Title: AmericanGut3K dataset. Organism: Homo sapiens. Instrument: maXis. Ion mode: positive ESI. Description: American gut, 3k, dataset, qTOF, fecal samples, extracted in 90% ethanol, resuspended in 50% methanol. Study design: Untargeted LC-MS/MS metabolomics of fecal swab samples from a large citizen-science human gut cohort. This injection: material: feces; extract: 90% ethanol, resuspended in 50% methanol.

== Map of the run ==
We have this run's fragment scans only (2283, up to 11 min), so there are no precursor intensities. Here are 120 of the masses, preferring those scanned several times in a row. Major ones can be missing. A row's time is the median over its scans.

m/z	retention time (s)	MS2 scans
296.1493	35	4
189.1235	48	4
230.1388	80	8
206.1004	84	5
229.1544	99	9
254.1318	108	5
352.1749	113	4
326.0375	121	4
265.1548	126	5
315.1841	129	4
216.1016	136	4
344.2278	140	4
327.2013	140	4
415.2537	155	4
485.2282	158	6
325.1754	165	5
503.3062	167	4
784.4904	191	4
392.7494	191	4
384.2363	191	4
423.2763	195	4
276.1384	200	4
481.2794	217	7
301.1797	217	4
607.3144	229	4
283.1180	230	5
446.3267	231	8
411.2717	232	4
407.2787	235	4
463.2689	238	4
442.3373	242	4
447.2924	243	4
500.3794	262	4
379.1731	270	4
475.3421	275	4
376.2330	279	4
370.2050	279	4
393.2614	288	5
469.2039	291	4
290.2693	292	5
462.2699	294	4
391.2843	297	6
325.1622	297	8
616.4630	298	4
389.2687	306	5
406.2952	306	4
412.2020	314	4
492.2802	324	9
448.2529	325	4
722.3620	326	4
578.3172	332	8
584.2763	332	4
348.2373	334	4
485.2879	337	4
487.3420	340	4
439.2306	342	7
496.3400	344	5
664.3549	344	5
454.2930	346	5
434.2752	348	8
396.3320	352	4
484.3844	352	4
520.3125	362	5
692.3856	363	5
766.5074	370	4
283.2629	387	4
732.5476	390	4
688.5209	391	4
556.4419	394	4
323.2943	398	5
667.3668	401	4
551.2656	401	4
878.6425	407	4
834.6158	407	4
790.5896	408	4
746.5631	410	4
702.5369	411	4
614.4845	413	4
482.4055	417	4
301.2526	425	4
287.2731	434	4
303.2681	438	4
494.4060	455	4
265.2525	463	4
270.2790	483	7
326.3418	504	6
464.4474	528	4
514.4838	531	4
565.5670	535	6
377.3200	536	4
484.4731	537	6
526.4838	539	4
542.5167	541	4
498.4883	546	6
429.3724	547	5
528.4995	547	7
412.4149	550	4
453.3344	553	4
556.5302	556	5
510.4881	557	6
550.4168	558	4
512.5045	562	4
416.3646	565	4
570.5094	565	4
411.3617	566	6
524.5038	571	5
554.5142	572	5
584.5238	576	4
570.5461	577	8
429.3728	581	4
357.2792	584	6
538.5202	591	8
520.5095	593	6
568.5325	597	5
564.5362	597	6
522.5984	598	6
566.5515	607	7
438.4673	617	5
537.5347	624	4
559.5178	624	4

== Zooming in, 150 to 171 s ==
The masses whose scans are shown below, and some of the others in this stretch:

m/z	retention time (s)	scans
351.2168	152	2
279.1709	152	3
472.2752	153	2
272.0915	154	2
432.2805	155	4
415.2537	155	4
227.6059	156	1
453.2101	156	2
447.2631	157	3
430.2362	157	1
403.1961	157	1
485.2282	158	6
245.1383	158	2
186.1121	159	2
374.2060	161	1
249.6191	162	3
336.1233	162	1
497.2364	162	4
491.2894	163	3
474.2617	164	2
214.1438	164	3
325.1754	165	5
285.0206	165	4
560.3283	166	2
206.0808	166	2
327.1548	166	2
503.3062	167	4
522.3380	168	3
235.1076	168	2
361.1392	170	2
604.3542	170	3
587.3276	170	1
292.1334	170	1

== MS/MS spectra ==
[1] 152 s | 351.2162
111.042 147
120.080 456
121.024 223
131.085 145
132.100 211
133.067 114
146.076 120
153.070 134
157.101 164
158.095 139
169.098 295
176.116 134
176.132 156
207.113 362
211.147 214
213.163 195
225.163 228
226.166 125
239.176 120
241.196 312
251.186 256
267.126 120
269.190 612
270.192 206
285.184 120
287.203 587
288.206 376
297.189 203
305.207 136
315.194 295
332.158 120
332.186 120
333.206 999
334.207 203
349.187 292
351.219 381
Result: Neutral losses: H2O to 333.206. Fragments with one fitting formula: 157.101 C12H13+, 131.085 C10H11+, 120.080 C8H10N+. Often a marker: 120.080 (phenylalanine immonium); isomers are possible.

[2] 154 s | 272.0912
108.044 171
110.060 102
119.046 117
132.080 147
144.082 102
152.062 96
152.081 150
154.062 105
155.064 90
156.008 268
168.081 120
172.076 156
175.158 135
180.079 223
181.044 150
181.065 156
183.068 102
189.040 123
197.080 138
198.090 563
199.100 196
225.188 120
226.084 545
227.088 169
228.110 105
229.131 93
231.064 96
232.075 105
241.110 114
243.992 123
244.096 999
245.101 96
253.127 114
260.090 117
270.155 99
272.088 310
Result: Ion formula probably C15H14NO4+.

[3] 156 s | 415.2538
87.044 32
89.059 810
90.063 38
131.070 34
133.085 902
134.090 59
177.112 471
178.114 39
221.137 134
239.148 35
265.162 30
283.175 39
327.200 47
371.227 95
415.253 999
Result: Nonaethylene glycol, C18H38O10, [M+H]+, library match (level 2). SMILES OCCOCCOCCOCCOCCOCCOCCOCCOCCO. (Organic oxygen compounds > Organooxygen compounds).
Assigned peaks:
- 87.044 C4H7O2+
- 89.059 C4H9O2+
- 131.070 C6H11O3+
- 133.085 C6H13O3+
- 177.112 C8H17O4+
- 221.137 C10H21O5+ loss of C8H18O5
- 239.148 C10H23O6+ loss of C8H16O4
- 283.175 C12H27O7+ loss of C6H12O3
- 327.200 C14H31O8+ loss of C4H8O2
- 371.227 C16H35O9+ loss of C2H4O
- 415.253 precursor

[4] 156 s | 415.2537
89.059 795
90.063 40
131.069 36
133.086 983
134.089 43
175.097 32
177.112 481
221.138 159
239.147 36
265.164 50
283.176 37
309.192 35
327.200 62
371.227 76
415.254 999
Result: Nonaethylene glycol, C18H38O10, [M+H]+, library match (level 2). SMILES OCCOCCOCCOCCOCCOCCOCCOCCOCCO. (Organooxygen compounds).
Assigned peaks:
- 89.059 C4H9O2+
- 131.069 C6H11O3+
- 133.086 C6H13O3+
- 175.097 C8H15O4+
- 177.112 C8H17O4+
- 221.138 C10H21O5+ loss of C8H18O5
- 265.164 C12H25O6+ loss of C6H14O4
- 327.200 C14H31O8+ loss of C4H8O2
- 371.227 C16H35O9+ loss of C2H4O
- 415.254 precursor

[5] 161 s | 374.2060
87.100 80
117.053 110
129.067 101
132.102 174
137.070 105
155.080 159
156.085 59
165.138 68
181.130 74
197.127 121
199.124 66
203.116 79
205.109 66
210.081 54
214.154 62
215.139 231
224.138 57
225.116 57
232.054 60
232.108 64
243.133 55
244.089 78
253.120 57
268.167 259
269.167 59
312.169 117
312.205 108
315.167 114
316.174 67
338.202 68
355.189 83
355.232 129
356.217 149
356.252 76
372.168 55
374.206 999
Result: Fragments with one fitting formula: 165.138 C10H17N2+, 132.102 C6H14NO2+.

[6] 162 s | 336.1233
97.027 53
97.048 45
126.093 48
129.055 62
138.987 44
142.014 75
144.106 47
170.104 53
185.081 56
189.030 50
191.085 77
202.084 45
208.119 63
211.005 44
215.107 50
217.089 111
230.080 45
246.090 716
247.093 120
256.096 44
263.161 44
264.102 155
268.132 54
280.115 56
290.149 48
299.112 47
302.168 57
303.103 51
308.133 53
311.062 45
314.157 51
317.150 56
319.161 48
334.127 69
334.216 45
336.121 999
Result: Ion formula probably C20H18NO4+.

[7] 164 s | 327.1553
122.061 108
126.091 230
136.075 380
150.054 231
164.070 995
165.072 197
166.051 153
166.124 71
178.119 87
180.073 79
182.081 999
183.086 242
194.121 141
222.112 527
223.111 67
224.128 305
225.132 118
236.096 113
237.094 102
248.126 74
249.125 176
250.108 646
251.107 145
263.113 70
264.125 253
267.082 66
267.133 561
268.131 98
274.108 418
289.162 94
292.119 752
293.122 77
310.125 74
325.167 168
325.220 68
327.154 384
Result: The ion is C15H23N2O6+.
Assigned peaks:
- 122.061 C7H8NO+
- 126.091 C7H12NO+
- 136.075 C8H10NO+ loss of C7H13NO5
- 164.070 C9H10NO2+ loss of C6H13NO4
- 182.081 C9H12NO3+ loss of C6H11NO3
- 222.112 C12H16NO3+ loss of C3H7NO3
- 224.128 C12H18NO3+ loss of C3H5NO3
- 250.108 C13H16NO4+ loss of C2H7NO2
- 267.133 C13H19N2O4+ loss of C2H4O2
- 274.108 C15H16NO4+ loss of 2 H2O + NH3
- 327.154 precursor

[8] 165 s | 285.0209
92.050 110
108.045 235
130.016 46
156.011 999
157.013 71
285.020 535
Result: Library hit: Sulfachloropyridazine; C10H9ClN4O2S; [M+H]+; Nc1ccc(S(=O)(=O)Nc2ccc(Cl)nn2)cc1. The spectrum does not separate it from Sulfaclozine (Nc1ccc(S(=O)(=O)Nc2cncc(Cl)n2)cc1). Belongs to Benzenoids / Benzene and substituted derivatives.
Assigned peaks:
- 92.050 C6H6N+ loss of C4H4ClN3O2S
- 108.045 C6H6NO+ loss of C4H4ClN3OS
- 130.016 C4H5ClN3+ loss of C6H5NO2S
- 156.011 C6H6NO2S+ loss of C4H4ClN3
- 285.020 precursor

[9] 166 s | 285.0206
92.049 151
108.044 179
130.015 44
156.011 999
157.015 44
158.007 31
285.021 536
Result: Level 2: Sulfachloropyridazine | C10H9ClN4O2S | [M+H]+ | Nc1ccc(S(=O)(=O)Nc2ccc(Cl)nn2)cc1 Ambiguous: Sulfaclozine (Nc1ccc(S(=O)(=O)Nc2cncc(Cl)n2)cc1) fits too. (Benzene and substituted derivatives).
Assigned peaks:
- 92.049 C6H6N+ loss of C4H4ClN3O2S
- 108.044 C6H6NO+ loss of C4H4ClN3OS
- 156.011 C6H6NO2S+ loss of C4H4ClN3
- 285.021 precursor

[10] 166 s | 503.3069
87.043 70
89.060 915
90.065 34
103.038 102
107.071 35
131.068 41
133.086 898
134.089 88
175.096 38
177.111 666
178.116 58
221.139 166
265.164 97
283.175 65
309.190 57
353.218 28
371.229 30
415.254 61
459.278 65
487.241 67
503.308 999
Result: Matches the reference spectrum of undecaethylene glycol. Formula C22H46O12, ion [M+H]+, structure OCCOCCOCCOCCOCCOCCOCCOCCOCCOCCOCCO. No standard was run, so an isomer is possible. Compound class: Organooxygen compounds.
Assigned peaks:
- 87.043 C4H7O2+
- 89.060 C4H9O2+
- 107.071 C4H11O3+
- 133.086 C6H13O3+
- 175.096 C8H15O4+
- 177.111 C8H17O4+
- 221.139 C10H21O5+
- 265.164 C12H25O6+
- 283.175 C12H27O7+
- 503.308 precursor

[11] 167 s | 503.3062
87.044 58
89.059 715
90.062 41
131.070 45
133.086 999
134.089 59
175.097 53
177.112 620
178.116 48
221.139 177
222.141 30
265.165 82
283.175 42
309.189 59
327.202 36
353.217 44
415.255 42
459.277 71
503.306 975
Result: [M+H]+, C22H46O12, OCCOCCOCCOCCOCCOCCOCCOCCOCCOCCOCCO, undecaethylene glycol [level 2]. Class: Organooxygen compounds.
Assigned peaks:
- 87.044 C4H7O2+
- 89.059 C4H9O2+
- 131.070 C6H11O3+
- 133.086 C6H13O3+
- 175.097 C8H15O4+
- 177.112 C8H17O4+
- 221.139 C10H21O5+
- 283.175 C12H27O7+
- 503.306 precursor

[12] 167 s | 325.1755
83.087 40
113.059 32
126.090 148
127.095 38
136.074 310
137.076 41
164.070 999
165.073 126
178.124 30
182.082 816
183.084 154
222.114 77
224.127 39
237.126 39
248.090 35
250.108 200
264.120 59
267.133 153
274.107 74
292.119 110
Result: The ion is C16H25N2O5+. This scan alone may not settle the call.
Assigned peaks:
- 164.070 C9H10NO2+ loss of C7H15NO3
- 182.082 C9H12NO3+ loss of C7H13NO2
- 267.133 C13H19N2O4+ loss of C3H6O

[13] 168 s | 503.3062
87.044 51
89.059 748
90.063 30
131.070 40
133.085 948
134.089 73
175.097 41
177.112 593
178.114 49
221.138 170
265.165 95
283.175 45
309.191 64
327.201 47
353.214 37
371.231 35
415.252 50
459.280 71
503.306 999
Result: C22H46O12, seen as [M+H]+. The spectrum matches undecaethylene glycol, OCCOCCOCCOCCOCCOCCOCCOCCOCCOCCOCCO (MSI level 2). A positional isomer or stereoisomer could give the same spectrum. Belongs to Organooxygen compounds.
Assigned peaks:
- 87.044 C4H7O2+
- 89.059 C4H9O2+
- 131.070 C6H11O3+
- 133.085 C6H13O3+
- 175.097 C8H15O4+
- 177.112 C8H17O4+
- 221.138 C10H21O5+
- 265.165 C12H25O6+
- 283.175 C12H27O7+
- 327.201 C14H31O8+ loss of C8H16O4
- 503.306 precursor

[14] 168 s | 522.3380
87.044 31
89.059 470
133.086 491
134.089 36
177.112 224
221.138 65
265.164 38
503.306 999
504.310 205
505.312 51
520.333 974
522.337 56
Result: Fragments with one fitting formula: 133.086 C6H13O3+, 89.059 C4H9O2+. Often a marker: 133.086 (polyethylene glycol unit), 89.059 (polyethylene glycol unit); isomers are possible.

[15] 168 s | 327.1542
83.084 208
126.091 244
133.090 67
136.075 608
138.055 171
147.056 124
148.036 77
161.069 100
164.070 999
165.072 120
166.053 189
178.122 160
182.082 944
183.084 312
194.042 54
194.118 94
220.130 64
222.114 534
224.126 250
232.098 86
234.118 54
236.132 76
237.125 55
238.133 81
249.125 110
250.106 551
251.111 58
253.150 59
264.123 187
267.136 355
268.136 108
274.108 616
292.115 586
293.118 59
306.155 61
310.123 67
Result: The ion is C15H23N2O6+.
Assigned peaks:
- 126.091 C7H12NO+
- 136.075 C8H10NO+ loss of C7H13NO5
- 138.055 C7H8NO2+ loss of C8H15NO4
- 147.056 C8H7N2O+ loss of C7H16O5
- 164.070 C9H10NO2+ loss of C6H13NO4
- 166.053 C11H6N2+•
- 178.122 C11H16NO+ loss of C4H7NO5
- 182.082 C9H12NO3+ loss of C6H11NO3
- 194.118 C11H16NO2+ loss of C4H7NO4
- 264.123 C14H18NO4+ loss of CH5NO2
- 274.108 C15H16NO4+ loss of 2 H2O + NH3

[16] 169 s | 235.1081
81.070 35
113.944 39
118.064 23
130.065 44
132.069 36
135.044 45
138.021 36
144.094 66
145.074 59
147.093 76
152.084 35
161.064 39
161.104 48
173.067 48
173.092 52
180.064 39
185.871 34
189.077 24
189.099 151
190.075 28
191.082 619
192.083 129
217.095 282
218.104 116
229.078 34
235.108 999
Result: [M+H]+ of C12H14N2O3; best candidate, uncertain: 4-(2-hydroxyethyl)-6,7-dimethyl-1H-quinoxaline-2,3-dione, Cc1cc2[nH]c(=O)c(=O)n(CCO)c2cc1C. This scan alone may not settle the call.
Assigned peaks:
- 81.070 C6H9+ loss of C6H6N2O3
- 130.065 C9H8N+ loss of C3H7NO3
- 135.044 C8H7O2+ loss of C4H8N2O
- 191.082 C10H11N2O2+ loss of C2H4O
- 218.104 C12H14N2O2+•
- 235.108 precursor
Ranked candidates for C12H14N2O3 [M+H]+:
- 4-(2-hydroxyethyl)-6,7-dimethyl-1H-quinoxaline-2,3-dione, Cc1cc2[nH]c(=O)c(=O)n(CCO)c2cc1C (0.53)
- other (0.47)

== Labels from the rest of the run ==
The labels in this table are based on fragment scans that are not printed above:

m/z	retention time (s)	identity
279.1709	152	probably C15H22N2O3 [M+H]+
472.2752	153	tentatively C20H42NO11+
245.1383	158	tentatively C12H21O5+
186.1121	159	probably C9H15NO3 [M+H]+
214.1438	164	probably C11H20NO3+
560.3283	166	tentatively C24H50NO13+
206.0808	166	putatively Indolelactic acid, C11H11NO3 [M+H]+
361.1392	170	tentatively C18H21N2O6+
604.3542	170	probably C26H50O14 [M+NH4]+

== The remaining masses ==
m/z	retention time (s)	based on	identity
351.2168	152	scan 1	unknown
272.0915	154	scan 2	tentatively C15H14NO4+
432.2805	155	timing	probably [M+NH4]+ of the molecule that gives 415.2537 (putatively Nonaethylene glycol), usually a lab contaminant
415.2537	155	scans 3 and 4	putatively Nonaethylene glycol, C18H38O10 [M+H]+, usually a lab contaminant
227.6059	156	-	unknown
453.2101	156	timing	probably [M+K]+ of the molecule that gives 415.2537 (putatively Nonaethylene glycol), usually a lab contaminant
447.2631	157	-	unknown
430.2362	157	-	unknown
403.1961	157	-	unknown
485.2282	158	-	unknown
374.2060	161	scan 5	unknown
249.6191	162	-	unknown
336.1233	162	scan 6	tentatively C20H18NO4+
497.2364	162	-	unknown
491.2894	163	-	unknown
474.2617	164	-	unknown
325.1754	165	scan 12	probably C16H25N2O5+
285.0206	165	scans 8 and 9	putatively Sulfachloropyridazine or an isomer, C10H9ClN4O2S [M+H]+, often an added standard
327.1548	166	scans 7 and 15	C15H23N2O6+
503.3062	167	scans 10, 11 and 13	putatively undecaethylene glycol, C22H46O12 [M+H]+, usually a lab contaminant
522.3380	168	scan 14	unknown
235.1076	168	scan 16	tentatively 4-(2-hydroxyethyl)-6,7-dimethyl-1H-quinoxaline-2,3-dione, C12H14N2O3 [M+H]+
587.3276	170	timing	probably [M+H]+ of the molecule that gives 604.3542 (C26H50O14)
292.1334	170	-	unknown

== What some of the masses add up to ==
- At 155 s, 3 masses probably come from one molecule, putatively Nonaethylene glycol (C18H38O10), usually a lab contaminant: 415.2537 [M+H]+, 432.2805 [M+NH4]+ and 453.2101 [M+K]+.
- At 170 s, 2 masses probably come from one molecule, C26H50O14: 604.3542 [M+NH4]+ and 587.3276 [M+H]+.